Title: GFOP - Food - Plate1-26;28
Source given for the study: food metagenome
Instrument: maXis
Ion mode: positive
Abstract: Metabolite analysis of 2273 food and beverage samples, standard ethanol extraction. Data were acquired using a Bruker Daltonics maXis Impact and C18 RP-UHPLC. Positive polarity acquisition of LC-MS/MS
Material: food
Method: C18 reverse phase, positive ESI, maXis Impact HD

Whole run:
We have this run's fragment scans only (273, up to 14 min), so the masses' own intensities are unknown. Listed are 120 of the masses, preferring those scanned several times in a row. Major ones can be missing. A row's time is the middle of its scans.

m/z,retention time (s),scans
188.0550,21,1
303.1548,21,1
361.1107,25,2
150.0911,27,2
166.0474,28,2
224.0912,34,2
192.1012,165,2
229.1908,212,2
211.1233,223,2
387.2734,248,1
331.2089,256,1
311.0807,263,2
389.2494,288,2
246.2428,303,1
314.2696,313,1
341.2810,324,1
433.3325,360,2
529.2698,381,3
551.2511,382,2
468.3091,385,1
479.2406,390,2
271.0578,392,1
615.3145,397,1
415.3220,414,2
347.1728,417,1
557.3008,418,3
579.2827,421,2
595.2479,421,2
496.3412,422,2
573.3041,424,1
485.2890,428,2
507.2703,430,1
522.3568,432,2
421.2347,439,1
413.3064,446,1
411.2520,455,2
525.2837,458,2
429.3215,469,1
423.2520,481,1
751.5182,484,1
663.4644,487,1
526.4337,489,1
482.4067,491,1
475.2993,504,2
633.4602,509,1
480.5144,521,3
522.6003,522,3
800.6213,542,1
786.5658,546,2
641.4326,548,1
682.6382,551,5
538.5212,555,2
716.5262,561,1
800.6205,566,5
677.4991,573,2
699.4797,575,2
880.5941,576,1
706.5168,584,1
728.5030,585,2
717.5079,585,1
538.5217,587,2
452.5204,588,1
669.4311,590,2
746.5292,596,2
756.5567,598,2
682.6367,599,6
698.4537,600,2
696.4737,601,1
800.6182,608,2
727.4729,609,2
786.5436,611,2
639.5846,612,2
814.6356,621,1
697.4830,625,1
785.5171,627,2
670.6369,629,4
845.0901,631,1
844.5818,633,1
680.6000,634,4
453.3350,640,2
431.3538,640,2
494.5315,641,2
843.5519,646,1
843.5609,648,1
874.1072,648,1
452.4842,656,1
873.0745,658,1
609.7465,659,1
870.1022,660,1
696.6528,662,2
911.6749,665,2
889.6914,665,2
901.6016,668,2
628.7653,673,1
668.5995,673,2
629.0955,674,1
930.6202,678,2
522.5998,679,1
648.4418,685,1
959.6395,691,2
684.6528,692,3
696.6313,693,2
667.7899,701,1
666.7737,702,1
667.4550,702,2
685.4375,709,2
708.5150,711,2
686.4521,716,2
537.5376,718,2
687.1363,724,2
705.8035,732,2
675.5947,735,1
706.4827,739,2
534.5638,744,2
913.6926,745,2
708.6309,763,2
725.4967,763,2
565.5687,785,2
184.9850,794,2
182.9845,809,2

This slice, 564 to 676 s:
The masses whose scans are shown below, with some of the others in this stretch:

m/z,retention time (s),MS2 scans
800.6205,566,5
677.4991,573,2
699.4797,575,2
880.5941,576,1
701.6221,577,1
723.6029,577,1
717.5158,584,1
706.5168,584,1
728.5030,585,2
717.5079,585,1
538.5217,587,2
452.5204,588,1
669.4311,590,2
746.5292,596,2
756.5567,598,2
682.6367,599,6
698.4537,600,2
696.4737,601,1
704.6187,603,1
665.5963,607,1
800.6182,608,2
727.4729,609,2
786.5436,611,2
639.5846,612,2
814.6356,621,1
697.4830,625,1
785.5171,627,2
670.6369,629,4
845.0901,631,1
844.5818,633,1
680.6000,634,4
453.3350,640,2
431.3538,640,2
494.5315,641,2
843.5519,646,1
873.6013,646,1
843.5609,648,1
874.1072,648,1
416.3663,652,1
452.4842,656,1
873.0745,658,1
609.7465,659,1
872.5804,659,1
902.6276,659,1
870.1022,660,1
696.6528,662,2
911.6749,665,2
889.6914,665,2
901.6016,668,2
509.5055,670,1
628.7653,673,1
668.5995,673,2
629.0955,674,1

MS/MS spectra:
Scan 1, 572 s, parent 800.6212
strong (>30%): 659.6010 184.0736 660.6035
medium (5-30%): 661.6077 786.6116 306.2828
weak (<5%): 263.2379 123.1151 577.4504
The ion is C45H87NO8P+. Class: Glycerophospholipids.
Peaks: 660.6035: C39H83NO4P+ (C6H4O4 lost) | 659.6010: C43H79O4+ (C2H8NO4P lost) | 263.2379: C18H31O+ | 184.0736: C5H15NO4P+

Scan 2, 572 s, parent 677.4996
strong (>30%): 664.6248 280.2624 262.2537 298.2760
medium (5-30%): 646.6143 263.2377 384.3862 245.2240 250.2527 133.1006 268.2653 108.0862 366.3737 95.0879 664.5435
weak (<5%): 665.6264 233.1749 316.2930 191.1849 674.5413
Ion formula probably C40H69O8+. This ion alone may not settle the call. Much of the strong signal is not assigned to this ion.

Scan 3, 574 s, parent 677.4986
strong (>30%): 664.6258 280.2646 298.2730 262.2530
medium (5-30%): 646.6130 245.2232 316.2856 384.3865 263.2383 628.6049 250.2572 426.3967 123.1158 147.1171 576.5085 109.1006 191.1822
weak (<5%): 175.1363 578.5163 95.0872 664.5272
Ion formula probably C40H69O8+. This ion alone may not settle the call. Much of the strong signal is not assigned to this ion.

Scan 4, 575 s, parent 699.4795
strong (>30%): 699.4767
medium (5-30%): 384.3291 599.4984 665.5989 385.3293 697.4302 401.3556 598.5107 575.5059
Ion formula probably C40H68NaO8+. A better scan would help confirm this.

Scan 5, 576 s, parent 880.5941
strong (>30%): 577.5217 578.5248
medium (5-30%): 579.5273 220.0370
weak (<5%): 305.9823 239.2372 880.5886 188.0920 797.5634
Ion C45H87NO13P+, likely [M+H]+ of C45H86NO13P; structure open. Class: Glycerophospholipids.
Peaks: 880.5886: precursor | 577.5217: C37H69O4+ | 239.2372: C16H31O+ | 220.0370: C7H11NO5P+ | 188.0920: C8H14NO4+

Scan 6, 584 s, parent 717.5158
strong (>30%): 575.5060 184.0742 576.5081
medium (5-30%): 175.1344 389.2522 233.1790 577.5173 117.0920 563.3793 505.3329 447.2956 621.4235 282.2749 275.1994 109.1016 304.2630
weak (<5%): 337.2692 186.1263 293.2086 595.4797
Low-mass fragments fit 117.0920 C6H13O2+, 109.1016 C8H13+.

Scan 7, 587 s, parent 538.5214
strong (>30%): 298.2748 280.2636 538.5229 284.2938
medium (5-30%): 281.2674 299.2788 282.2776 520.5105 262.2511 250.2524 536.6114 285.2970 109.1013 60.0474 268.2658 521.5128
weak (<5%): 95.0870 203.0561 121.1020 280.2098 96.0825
Likely the lipid Cer 34:1;O2 (C34H67NO3, [M+H]+).
Peaks: 538.5229: precursor | 520.5105: C34H66NO2+ (H2O lost) | 298.2748: C18H36NO2+ | 284.2938: C18H38NO+ | 282.2776: C18H36NO+ | 280.2636: C18H34NO+ | 262.2511: C18H32N+ | 250.2524: C17H32N+ | 121.1020: C9H13+ | 109.1013: C8H13+

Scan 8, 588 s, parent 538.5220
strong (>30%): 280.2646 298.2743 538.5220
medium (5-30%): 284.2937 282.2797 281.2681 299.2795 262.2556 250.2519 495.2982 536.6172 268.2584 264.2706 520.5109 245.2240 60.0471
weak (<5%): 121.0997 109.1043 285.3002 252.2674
Candidate ion formulas, none certain: C34H68NO3+, score 0.90. Top candidate: [M+H]+ of C34H67NO3. If C34H68NO3+: assigned product ions: 520.5109 C34H66NO2+, 298.2743 C18H36NO2+, 284.2937 C18H38NO+, 282.2797 C18H36NO+, 280.2646 C18H34NO+, 252.2674 C17H34N+, 250.2519 C17H32N+.

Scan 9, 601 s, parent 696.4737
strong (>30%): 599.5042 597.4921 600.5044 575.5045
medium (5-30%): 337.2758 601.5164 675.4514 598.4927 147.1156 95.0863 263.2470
Ion formula probably C39H68O8P+. What was isolated is the M+1 isotope of that ion.

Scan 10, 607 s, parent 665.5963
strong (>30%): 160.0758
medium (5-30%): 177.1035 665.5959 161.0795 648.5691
Candidate ion formulas, none certain: C39H77N4O4+, score 0.12.

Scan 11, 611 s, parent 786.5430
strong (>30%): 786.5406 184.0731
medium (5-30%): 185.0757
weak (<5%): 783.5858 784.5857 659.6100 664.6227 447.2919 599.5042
Ion C46H77NO7P+, likely [M+H]+ of C46H76NO7P; structure open. A better scan would help confirm this.
Peaks: 786.5406: precursor | 599.5042: C39H67O4+ (C7H10NO3P lost) | 447.2919: C30H39O3+ | 184.0731: C5H15NO4P+

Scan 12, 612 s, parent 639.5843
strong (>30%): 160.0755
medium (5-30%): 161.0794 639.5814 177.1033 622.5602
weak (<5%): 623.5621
Candidate ion formulas, none certain: C42H75N2O2+, score 0.68. If C42H75N2O2+: assigned ions: 177.1033 C10H13N2O+, 160.0755 C10H10NO+.

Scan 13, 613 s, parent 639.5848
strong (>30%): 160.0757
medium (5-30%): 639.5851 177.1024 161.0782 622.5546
Candidate ion formulas, none certain: C42H75N2O2+, score 0.73. If C42H75N2O2+: fragments: 622.5546 C42H72NO2+, 177.1024 C10H13N2O+, 160.0757 C10H10NO+.

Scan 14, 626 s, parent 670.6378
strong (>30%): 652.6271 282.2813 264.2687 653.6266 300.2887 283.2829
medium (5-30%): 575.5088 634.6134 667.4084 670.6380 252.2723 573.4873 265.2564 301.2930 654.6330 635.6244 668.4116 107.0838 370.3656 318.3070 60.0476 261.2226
Ion formula probably C41H84NO5+. A better scan would help confirm this.

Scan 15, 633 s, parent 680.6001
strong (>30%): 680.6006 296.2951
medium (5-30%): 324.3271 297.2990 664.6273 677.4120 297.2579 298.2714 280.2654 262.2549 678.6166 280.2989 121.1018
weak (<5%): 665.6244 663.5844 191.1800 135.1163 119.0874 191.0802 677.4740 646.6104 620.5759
Low-mass fragments fit 135.1163 C10H15+, 121.1018 C9H13+.

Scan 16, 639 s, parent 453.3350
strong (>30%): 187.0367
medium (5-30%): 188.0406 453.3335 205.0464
Ion formula probably C28H46NaO3+.
Peaks: 453.3335: precursor | 187.0367: C9H8NaO3+
Chance of each structure for C28H46O3 [M+Na]+: 0.11 Cc1c(O)cc2c(c1C=O)OC(C)(CCCC(C)CCCC(C)CCCC(C)C)CC2 | 0.10 Cc1cc(O)c(C=O)c2c1OC(C)(CCCC(C)CCCC(C)CCCC(C)C)CC2 | 0.06 CC(=O)c1c(O)ccc2c1OC(C)(CCCC(C)CCCC(C)CCCC(C)C)CC2 | 0.04 CC(=O)c1cc2c(cc1O)OC(C)(CCCC(C)CCCC(C)CCCC(C)C)CC2 | 0.69 none of these

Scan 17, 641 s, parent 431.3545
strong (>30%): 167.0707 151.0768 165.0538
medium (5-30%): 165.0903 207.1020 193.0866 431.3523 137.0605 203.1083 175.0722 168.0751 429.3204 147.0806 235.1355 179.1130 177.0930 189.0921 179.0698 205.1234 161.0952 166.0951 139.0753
Ion C28H47O3+, likely [M+H]+ of C28H46O3; structure open.
Peaks: 431.3523: precursor | 207.1020: C12H15O3+ | 205.1234: C13H17O2+ | 193.0866: C11H13O3+ | 189.0921: C12H13O2+ | 179.0698: C10H11O3+ | 167.0707: C9H11O3+ | 165.0903: C10H13O2+ | 165.0538: C9H9O3+ | 161.0952: C11H13O+ | 147.0806: C10H11O+ | 139.0753: C8H11O2+ | 137.0605: C8H9O2+
Chance of each structure for C28H46O3 [M+H]+: 0.11 CC1=C(C)C2=C(CCC(C)(CCCC(C)CCCC(C)CCCC(C)C)O2)C(=O)C1=O | 0.06 CC(=CCC1=C(O)C(C)=C(C)C(=O)C1=O)CCCC(C)CCCC(C)CCCC(C)C | 0.05 Cc1c(O)cc2c(c1C)OC(C)(CCCC(C)CCCC(C)CCCC(C)C)CC2=O | 0.03 Cc1c(O)cc2c(c1C=O)OC(C)(CCCC(C)CCCC(C)CCCC(C)C)CC2 | 0.75 none of these

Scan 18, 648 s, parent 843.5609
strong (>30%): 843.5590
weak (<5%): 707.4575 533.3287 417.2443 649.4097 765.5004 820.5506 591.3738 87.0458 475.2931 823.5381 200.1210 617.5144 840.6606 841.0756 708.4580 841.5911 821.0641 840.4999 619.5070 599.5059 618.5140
Ion formula probably C46H81N2NaO8P+. This ion alone may not settle the call.

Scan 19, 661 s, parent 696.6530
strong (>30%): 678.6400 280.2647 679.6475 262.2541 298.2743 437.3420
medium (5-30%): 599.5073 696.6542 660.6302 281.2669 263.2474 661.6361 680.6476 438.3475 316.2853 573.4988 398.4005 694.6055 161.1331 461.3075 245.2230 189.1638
Ion C43H86NO5+, likely [M+H]+ of C43H85NO5; structure open.
Peaks: 696.6542: precursor | 678.6400: C43H84NO4+ (H2O lost) | 660.6302: C43H82NO3+ (2 H2O lost) | 398.4005: C25H52NO2+ | 316.2853: C18H38NO3+ | 298.2743: C18H36NO2+ | 280.2647: C18H34NO+ | 262.2541: C18H32N+ | 189.1638: C14H21+ | 161.1331: C12H17+

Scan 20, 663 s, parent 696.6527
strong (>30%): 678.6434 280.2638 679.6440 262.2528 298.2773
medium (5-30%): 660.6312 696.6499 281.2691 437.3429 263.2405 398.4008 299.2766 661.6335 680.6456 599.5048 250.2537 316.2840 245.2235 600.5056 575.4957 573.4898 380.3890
Ion C43H86NO5+, likely [M+H]+ of C43H85NO5; structure open.
Peaks: 696.6499: precursor | 678.6434: C43H84NO4+ (H2O lost) | 660.6312: C43H82NO3+ (2 H2O lost) | 398.4008: C25H52NO2+ | 380.3890: C25H50NO+ | 316.2840: C18H38NO3+ | 280.2638: C18H34NO+ | 262.2528: C18H32N+ | 250.2537: C17H32N+

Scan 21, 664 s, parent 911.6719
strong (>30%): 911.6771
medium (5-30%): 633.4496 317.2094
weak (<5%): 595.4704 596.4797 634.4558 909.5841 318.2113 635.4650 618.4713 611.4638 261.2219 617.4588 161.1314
Ion formula probably C57H92NaO7+.
Peaks: 911.6771: precursor | 617.4588: C41H61O4+ | 261.2219: C18H29O+ | 161.1314: C12H17+

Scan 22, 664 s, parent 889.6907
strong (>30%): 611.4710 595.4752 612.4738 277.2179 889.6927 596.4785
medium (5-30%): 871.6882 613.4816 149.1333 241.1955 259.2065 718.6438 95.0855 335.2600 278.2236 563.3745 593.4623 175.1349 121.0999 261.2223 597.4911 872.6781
Ion formula probably C57H93O7+.
Peaks: 889.6927: precursor | 613.4816: C39H65O5+ | 611.4710: C39H63O5+ | 597.4911: C39H65O4+ | 595.4752: C39H63O4+ | 563.3745: C36H51O5+ | 335.2600: C21H35O3+ | 277.2179: C18H29O2+ | 261.2223: C18H29O+ | 259.2065: C18H27O+ | 241.1955: C18H25+ | 149.1333: C11H17+ | 95.0855: C7H11+

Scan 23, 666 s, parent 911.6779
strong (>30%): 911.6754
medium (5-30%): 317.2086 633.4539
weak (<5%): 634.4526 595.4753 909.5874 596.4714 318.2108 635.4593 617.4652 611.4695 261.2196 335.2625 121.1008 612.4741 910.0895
Ion formula probably C57H92NaO7+.
Peaks: 911.6754: precursor | 634.4526: C39H63NaO5+• | 633.4539: C41H61O5+ | 617.4652: C43H62NaO+ | 611.4695: C39H63O5+ | 595.4753: C39H63O4+ | 317.2086: C18H30NaO3+ | 121.1008: C9H13+

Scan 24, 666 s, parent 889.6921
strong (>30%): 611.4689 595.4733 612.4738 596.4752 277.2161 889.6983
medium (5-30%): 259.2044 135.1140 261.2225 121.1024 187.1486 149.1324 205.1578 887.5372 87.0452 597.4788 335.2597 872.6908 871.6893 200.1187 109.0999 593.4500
Ion formula probably C57H93O7+.
Peaks: 889.6983: precursor | 611.4689: C39H63O5+ | 595.4733: C39H63O4+ | 335.2597: C21H35O3+ | 277.2161: C18H29O2+ | 261.2225: C18H29O+ | 259.2044: C18H27O+ | 205.1578: C14H21O+ | 187.1486: C14H19+ | 149.1324: C11H17+

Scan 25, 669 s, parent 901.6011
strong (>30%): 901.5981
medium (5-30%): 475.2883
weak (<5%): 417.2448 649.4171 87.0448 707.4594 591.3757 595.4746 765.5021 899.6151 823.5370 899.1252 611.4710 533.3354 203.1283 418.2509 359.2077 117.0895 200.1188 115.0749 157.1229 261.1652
Low-mass fragments fit 157.1229 C9H17O2+, 87.0448 C4H7O2+.

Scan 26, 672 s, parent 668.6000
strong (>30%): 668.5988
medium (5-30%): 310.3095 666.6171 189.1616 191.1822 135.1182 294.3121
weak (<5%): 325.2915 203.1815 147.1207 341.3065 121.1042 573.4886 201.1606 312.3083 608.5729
Ion formula probably C44H78NO3+.

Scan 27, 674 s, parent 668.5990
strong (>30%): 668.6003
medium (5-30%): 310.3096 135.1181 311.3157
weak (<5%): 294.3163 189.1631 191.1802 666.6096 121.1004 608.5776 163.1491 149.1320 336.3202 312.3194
Losses from the precursor: C2H4O2 to 608.5776. Low-mass fragments fit 163.1491 C12H19+, 149.1320 C11H17+.

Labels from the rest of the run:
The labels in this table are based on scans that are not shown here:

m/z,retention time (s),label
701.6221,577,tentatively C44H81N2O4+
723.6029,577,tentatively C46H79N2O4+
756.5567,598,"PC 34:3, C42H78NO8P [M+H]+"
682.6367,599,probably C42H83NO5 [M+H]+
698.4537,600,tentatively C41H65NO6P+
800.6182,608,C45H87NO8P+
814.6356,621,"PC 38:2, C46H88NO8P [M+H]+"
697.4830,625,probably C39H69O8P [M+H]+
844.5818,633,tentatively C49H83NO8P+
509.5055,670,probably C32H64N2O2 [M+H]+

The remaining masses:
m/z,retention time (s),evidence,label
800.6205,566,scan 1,C45H87NO8P+
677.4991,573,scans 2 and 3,tentatively C40H69O8+ (the spectrum may be mixed)
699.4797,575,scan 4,tentatively C40H68NaO8+
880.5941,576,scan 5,probably C45H86NO13P [M+H]+
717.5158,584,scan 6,not assigned
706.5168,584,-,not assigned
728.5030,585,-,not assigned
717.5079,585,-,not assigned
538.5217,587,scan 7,"likely Cer 34:1;O2, C34H67NO3 [M+H]+"
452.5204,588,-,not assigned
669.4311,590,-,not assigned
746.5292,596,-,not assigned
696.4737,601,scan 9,perhaps an isotope peak of C39H68O8P+
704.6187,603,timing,probably [M+Na]+ of the molecule that gives 682.6367 (C42H83NO5)
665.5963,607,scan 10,not assigned
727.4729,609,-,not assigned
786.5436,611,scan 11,probably C46H76NO7P [M+H]+
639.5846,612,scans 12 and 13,not assigned
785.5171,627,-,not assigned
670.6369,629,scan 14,tentatively C41H84NO5+
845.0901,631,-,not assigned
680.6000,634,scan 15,not assigned
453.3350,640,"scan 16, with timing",probably [M+Na]+ of the molecule that gives 431.3538 (C28H46O3)
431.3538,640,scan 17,probably C28H46O3 [M+H]+
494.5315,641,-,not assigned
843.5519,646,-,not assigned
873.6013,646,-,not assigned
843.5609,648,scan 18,tentatively C46H81N2NaO8P+
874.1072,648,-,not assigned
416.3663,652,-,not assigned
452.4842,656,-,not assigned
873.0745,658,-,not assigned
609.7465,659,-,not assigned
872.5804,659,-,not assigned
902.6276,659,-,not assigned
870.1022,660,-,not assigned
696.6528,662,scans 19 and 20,probably C43H85NO5 [M+H]+
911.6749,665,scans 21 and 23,tentatively C57H92NaO7+
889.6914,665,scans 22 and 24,tentatively C57H93O7+
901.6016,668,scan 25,not assigned
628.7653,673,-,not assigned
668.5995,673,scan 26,tentatively C44H78NO3+
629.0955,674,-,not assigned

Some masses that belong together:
- At 599 s, 2 masses probably come from one molecule, C42H83NO5: 682.6367 [M+H]+ and 704.6187 [M+Na]+.
- At 640 s, 2 masses probably come from one molecule, C28H46O3: 431.3538 [M+H]+ and 453.3350 [M+Na]+.